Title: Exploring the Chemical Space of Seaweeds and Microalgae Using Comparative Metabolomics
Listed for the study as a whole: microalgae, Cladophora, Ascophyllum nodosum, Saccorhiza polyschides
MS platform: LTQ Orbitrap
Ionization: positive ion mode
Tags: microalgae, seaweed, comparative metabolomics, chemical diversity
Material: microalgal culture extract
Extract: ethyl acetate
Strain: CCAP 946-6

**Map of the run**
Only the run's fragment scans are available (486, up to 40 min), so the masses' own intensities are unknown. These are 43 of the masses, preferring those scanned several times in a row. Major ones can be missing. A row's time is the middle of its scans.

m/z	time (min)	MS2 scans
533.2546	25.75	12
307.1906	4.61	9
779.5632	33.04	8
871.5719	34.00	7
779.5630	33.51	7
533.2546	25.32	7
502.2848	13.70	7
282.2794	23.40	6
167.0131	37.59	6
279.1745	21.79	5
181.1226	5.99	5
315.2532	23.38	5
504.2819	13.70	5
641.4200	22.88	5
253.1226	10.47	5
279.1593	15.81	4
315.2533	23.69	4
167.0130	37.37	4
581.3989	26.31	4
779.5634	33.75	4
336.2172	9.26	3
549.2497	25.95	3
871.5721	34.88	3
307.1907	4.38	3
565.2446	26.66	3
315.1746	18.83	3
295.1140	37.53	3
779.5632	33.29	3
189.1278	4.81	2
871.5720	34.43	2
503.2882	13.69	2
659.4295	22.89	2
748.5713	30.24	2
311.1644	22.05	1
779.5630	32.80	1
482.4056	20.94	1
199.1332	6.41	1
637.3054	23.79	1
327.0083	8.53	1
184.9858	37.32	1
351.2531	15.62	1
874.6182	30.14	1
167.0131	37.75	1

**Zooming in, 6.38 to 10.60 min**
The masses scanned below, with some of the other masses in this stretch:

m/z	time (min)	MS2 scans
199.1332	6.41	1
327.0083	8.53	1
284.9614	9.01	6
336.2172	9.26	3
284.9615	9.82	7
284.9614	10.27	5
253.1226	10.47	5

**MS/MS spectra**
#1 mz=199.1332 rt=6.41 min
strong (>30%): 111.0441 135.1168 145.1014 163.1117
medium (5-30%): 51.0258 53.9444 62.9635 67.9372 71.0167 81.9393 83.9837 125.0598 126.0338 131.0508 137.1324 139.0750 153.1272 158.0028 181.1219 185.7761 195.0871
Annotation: Ion formula C11H19O3+; adduct and structure open.
Fragment ions:
- 181.1219 C11H17O2+ (H2O lost)
- 163.1117 C11H15O+ (2 H2O lost)
- 153.1272 C10H17O+ (CH2O2 lost)
- 145.1014 C11H13+ (3 H2O lost)
- 139.0750 C8H11O2+ (C3H8O lost)
- 137.1324 C10H17+ (CH2O3 lost)
- 135.1168 C10H15+ (CH2O2 + H2O lost)
- 125.0598 C7H9O2+ (C4H10O lost)
- 111.0441 C6H7O2+ (C5H12O lost)

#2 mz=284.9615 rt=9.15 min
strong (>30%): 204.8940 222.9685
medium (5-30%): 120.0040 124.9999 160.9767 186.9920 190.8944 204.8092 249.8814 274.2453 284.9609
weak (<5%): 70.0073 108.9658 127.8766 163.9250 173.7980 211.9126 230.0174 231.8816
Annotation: Likely Tris(2-chloroethyl) phosphate, O=P(OCCCl)(OCCCl)OCCCl (C6H12Cl3O4P, [M+H]+). This scan alone may not settle the call.
Chance of each structure for C6H12Cl3O4P [M+H]+:
- Tris(2-chloroethyl) phosphate, O=P(OCCCl)(OCCCl)OCCCl, p=84%
- none of these, p=16%

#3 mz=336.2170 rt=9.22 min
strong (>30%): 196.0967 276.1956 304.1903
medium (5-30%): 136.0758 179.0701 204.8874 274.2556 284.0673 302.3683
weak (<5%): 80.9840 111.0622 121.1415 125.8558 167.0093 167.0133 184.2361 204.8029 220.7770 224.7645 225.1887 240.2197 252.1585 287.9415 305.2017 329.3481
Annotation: Losses from the precursor: CH4O to 304.1903, C2H4O2 to 276.1956. Candidate ion formulas, none certain: C19H30NO4+ 0.62. Under C19H30NO4+: fragment formulas: 304.1903 C18H26NO3+, 276.1956 C17H26NO2+, 252.1585 C14H22NO3+, 196.0967 C10H14NO3+, 179.0701 C10H11O3+, 136.0758 C8H10NO+. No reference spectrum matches.

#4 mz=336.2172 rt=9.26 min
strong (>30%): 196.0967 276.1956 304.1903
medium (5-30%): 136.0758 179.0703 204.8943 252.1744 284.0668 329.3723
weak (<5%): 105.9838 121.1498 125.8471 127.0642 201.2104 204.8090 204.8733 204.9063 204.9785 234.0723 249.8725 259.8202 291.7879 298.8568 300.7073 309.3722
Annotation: Ion C19H30NO4+, likely [M+H]+ of C19H29NO4; structure open.
Fragment ions:
- 304.1903 C18H26NO3+ (CH4O lost)
- 276.1956 C17H26NO2+ (C2H4O2 lost)
- 252.1744 C18H22N+
- 196.0967 C10H14NO3+ (C9H16O lost)
- 179.0703 C10H11O3+ (C9H19NO lost)
- 136.0758 C8H10NO+
Chance of each structure for C19H29NO4 [M+H]+:
- CCCCCCCCC(=O)NC(Cc1ccc(O)cc1)C(=O)OC (in silico), p=18%
- none of these, p=82%

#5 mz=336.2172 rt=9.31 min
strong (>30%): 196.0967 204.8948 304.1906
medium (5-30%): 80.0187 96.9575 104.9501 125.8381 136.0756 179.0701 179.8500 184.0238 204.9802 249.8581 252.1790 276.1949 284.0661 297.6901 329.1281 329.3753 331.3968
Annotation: Losses from the precursor: CH4O to 304.1906, C2H4O2 to 276.1949. By mass alone: 136.0756 C8H10NO+. Commonly read as 136.0756 (tyrosine immonium), though other structures fit. Formula: undetermined. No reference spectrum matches.

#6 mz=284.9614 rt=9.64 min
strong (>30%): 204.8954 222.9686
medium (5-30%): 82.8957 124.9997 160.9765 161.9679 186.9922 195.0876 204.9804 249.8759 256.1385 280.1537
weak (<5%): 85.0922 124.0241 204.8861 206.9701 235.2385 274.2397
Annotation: Likely Tris(2-chloroethyl) phosphate, O=P(OCCCl)(OCCCl)OCCCl (C6H12Cl3O4P, [M+H]+). This scan alone may not settle the call.
Chance of each structure for C6H12Cl3O4P [M+H]+:
- Tris(2-chloroethyl) phosphate, O=P(OCCCl)(OCCCl)OCCCl, p=84%
- none of these, p=16%

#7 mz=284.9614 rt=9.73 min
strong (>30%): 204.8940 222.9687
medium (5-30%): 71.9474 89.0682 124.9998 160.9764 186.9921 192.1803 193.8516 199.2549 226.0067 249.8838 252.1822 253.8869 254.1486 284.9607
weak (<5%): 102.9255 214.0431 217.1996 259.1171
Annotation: Likely Tris(2-chloroethyl) phosphate, O=P(OCCCl)(OCCCl)OCCCl (C6H12Cl3O4P, [M+H]+). This scan alone may not settle the call.
Chance of each structure for C6H12Cl3O4P [M+H]+:
- Tris(2-chloroethyl) phosphate, O=P(OCCCl)(OCCCl)OCCCl, p=84%
- none of these, p=16%

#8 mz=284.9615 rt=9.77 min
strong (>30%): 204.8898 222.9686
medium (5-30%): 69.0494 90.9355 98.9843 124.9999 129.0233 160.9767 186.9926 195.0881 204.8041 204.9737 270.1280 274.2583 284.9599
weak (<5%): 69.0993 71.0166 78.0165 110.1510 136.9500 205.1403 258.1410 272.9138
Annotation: Likely Tris(2-chloroethyl) phosphate, O=P(OCCCl)(OCCCl)OCCCl (C6H12Cl3O4P, [M+H]+). This scan alone may not settle the call.
Chance of each structure for C6H12Cl3O4P [M+H]+:
- Tris(2-chloroethyl) phosphate, O=P(OCCCl)(OCCCl)OCCCl, p=84%
- none of these, p=16%

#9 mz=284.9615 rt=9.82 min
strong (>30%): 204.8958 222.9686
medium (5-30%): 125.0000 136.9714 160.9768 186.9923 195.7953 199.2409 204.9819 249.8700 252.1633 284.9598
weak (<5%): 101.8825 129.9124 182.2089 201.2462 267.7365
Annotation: Likely Tris(2-chloroethyl) phosphate, O=P(OCCCl)(OCCCl)OCCCl (C6H12Cl3O4P, [M+H]+). This scan alone may not settle the call.
Chance of each structure for C6H12Cl3O4P [M+H]+:
- Tris(2-chloroethyl) phosphate, O=P(OCCCl)(OCCCl)OCCCl, p=84%
- none of these, p=16%

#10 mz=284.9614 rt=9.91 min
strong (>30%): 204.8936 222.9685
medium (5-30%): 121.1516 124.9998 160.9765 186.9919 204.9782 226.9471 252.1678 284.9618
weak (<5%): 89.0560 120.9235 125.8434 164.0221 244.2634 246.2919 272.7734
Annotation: Likely Tris(2-chloroethyl) phosphate, O=P(OCCCl)(OCCCl)OCCCl (C6H12Cl3O4P, [M+H]+). This scan alone may not settle the call.
Chance of each structure for C6H12Cl3O4P [M+H]+:
- Tris(2-chloroethyl) phosphate, O=P(OCCCl)(OCCCl)OCCCl, p=84%
- none of these, p=16%

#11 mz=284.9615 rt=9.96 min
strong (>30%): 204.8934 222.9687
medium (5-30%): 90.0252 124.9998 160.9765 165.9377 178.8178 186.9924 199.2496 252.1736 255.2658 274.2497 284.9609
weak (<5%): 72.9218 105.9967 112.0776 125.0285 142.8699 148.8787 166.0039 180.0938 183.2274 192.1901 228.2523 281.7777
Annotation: Likely Tris(2-chloroethyl) phosphate, O=P(OCCCl)(OCCCl)OCCCl (C6H12Cl3O4P, [M+H]+). Class: Organic phosphoric acids and derivatives.
Chance of each structure for C6H12Cl3O4P [M+H]+:
- Tris(2-chloroethyl) phosphate, O=P(OCCCl)(OCCCl)OCCCl, p=84%
- none of these, p=16%

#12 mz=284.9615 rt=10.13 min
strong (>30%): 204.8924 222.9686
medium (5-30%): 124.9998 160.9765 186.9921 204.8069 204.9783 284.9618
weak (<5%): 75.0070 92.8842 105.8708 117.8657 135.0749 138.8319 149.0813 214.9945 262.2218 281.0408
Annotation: Likely Tris(2-chloroethyl) phosphate, O=P(OCCCl)(OCCCl)OCCCl (C6H12Cl3O4P, [M+H]+). This scan alone may not settle the call.
Chance of each structure for C6H12Cl3O4P [M+H]+:
- Tris(2-chloroethyl) phosphate, O=P(OCCCl)(OCCCl)OCCCl, p=84%
- none of these, p=16%

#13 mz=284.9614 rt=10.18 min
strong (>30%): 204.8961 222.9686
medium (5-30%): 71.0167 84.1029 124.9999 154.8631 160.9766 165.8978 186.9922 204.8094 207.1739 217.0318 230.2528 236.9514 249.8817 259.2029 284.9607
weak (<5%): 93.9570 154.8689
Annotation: Likely Tris(2-chloroethyl) phosphate, O=P(OCCCl)(OCCCl)OCCCl (C6H12Cl3O4P, [M+H]+). This scan alone may not settle the call.
Chance of each structure for C6H12Cl3O4P [M+H]+:
- Tris(2-chloroethyl) phosphate, O=P(OCCCl)(OCCCl)OCCCl, p=84%
- none of these, p=16%

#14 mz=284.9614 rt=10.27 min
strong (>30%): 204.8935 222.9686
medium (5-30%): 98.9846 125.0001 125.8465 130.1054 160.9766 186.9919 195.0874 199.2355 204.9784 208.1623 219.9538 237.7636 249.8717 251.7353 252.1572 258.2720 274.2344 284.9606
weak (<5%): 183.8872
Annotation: Likely Tris(2-chloroethyl) phosphate, O=P(OCCCl)(OCCCl)OCCCl (C6H12Cl3O4P, [M+H]+). This scan alone may not settle the call.
Chance of each structure for C6H12Cl3O4P [M+H]+:
- Tris(2-chloroethyl) phosphate, O=P(OCCCl)(OCCCl)OCCCl, p=78%
- none of these, p=22%

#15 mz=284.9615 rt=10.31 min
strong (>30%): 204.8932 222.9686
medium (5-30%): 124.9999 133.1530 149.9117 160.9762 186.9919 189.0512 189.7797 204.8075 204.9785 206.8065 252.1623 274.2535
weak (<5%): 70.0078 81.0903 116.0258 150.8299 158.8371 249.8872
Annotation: Likely Tris(2-chloroethyl) phosphate, O=P(OCCCl)(OCCCl)OCCCl (C6H12Cl3O4P, [M+H]+).
Chance of each structure for C6H12Cl3O4P [M+H]+:
- Tris(2-chloroethyl) phosphate, O=P(OCCCl)(OCCCl)OCCCl, p=84%
- none of these, p=16%

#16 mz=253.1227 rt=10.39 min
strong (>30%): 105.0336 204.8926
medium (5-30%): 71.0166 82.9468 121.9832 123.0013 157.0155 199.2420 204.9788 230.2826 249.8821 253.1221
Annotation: Ion C17H17O2+, likely [M+H]+ of C17H16O2; structure open. This scan alone may not settle the call.
Fragment ions:
- 253.1221 C17H17O2+ (precursor)
- 105.0336 C7H5O+ (C10H12O lost)

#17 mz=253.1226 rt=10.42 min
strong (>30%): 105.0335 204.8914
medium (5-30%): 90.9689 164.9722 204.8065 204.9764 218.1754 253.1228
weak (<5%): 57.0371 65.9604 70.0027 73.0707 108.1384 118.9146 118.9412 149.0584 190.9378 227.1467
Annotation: Tentative composition C17H17O2+. This scan alone may not settle the call.
Fragment ions:
- 253.1228 C17H17O2+ (precursor)
- 105.0335 C7H5O+ (C10H12O lost)

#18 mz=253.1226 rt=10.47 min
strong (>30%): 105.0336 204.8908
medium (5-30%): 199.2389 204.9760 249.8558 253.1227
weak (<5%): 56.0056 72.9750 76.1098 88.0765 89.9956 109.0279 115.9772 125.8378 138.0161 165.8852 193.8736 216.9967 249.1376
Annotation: Tentative composition C17H17O2+. This scan alone may not settle the call.
Fragment ions:
- 253.1227 C17H17O2+ (precursor)
- 105.0336 C7H5O+ (C10H12O lost)

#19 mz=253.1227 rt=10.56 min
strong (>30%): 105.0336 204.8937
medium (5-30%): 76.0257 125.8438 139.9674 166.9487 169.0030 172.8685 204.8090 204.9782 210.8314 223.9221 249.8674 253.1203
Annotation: Tentative composition C17H17O2+. This scan alone may not settle the call.
Fragment ions:
- 253.1203 C17H17O2+ (precursor)
- 105.0336 C7H5O+ (C10H12O lost)

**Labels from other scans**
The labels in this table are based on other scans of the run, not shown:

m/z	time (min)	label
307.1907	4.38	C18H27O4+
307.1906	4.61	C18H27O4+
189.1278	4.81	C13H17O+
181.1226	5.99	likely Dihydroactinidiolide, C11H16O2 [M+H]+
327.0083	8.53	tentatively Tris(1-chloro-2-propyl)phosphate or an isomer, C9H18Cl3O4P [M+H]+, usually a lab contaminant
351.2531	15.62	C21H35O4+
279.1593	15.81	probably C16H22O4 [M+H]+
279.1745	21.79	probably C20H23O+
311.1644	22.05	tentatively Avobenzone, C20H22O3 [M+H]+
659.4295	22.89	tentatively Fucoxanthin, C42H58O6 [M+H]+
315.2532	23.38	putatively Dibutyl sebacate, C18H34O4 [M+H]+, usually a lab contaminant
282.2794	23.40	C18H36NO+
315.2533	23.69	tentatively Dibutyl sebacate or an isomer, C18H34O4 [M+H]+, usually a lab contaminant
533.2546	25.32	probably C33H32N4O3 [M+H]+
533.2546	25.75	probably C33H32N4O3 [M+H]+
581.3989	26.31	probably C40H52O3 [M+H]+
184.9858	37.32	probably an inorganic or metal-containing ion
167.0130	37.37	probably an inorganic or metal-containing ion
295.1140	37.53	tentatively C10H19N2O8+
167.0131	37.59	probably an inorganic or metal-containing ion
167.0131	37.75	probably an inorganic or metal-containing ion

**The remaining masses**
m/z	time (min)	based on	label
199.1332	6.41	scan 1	C11H19O3+
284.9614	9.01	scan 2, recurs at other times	likely Tris(2-chloroethyl) phosphate, C6H12Cl3O4P [M+H]+, usually a lab contaminant (perhaps background, or a peak's tail)
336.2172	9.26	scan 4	probably C19H29NO4 [M+H]+
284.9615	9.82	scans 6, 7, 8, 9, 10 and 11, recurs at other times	likely Tris(2-chloroethyl) phosphate, C6H12Cl3O4P [M+H]+, usually a lab contaminant (perhaps background, or a peak's tail)
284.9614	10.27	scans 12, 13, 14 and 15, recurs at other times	likely Tris(2-chloroethyl) phosphate, C6H12Cl3O4P [M+H]+, usually a lab contaminant (perhaps background, or a peak's tail)
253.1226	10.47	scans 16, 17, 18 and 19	probably C17H16O2 [M+H]+
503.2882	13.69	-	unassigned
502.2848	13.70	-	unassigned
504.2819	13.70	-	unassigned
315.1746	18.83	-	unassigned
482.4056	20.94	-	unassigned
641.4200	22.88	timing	probably [M+H-H2O]+ of the molecule that gives 659.4295 (tentatively Fucoxanthin)
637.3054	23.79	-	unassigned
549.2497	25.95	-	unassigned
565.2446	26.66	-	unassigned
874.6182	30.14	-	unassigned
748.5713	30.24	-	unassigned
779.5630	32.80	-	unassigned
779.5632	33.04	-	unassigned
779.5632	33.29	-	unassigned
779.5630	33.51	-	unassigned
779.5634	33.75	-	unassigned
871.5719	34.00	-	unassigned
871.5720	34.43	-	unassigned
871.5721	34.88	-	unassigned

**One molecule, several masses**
- At 22.89 min, 2 masses probably come from one molecule, tentatively Fucoxanthin (C42H58O6): 659.4295 [M+H]+ and 641.4200 [M+H-H2O]+.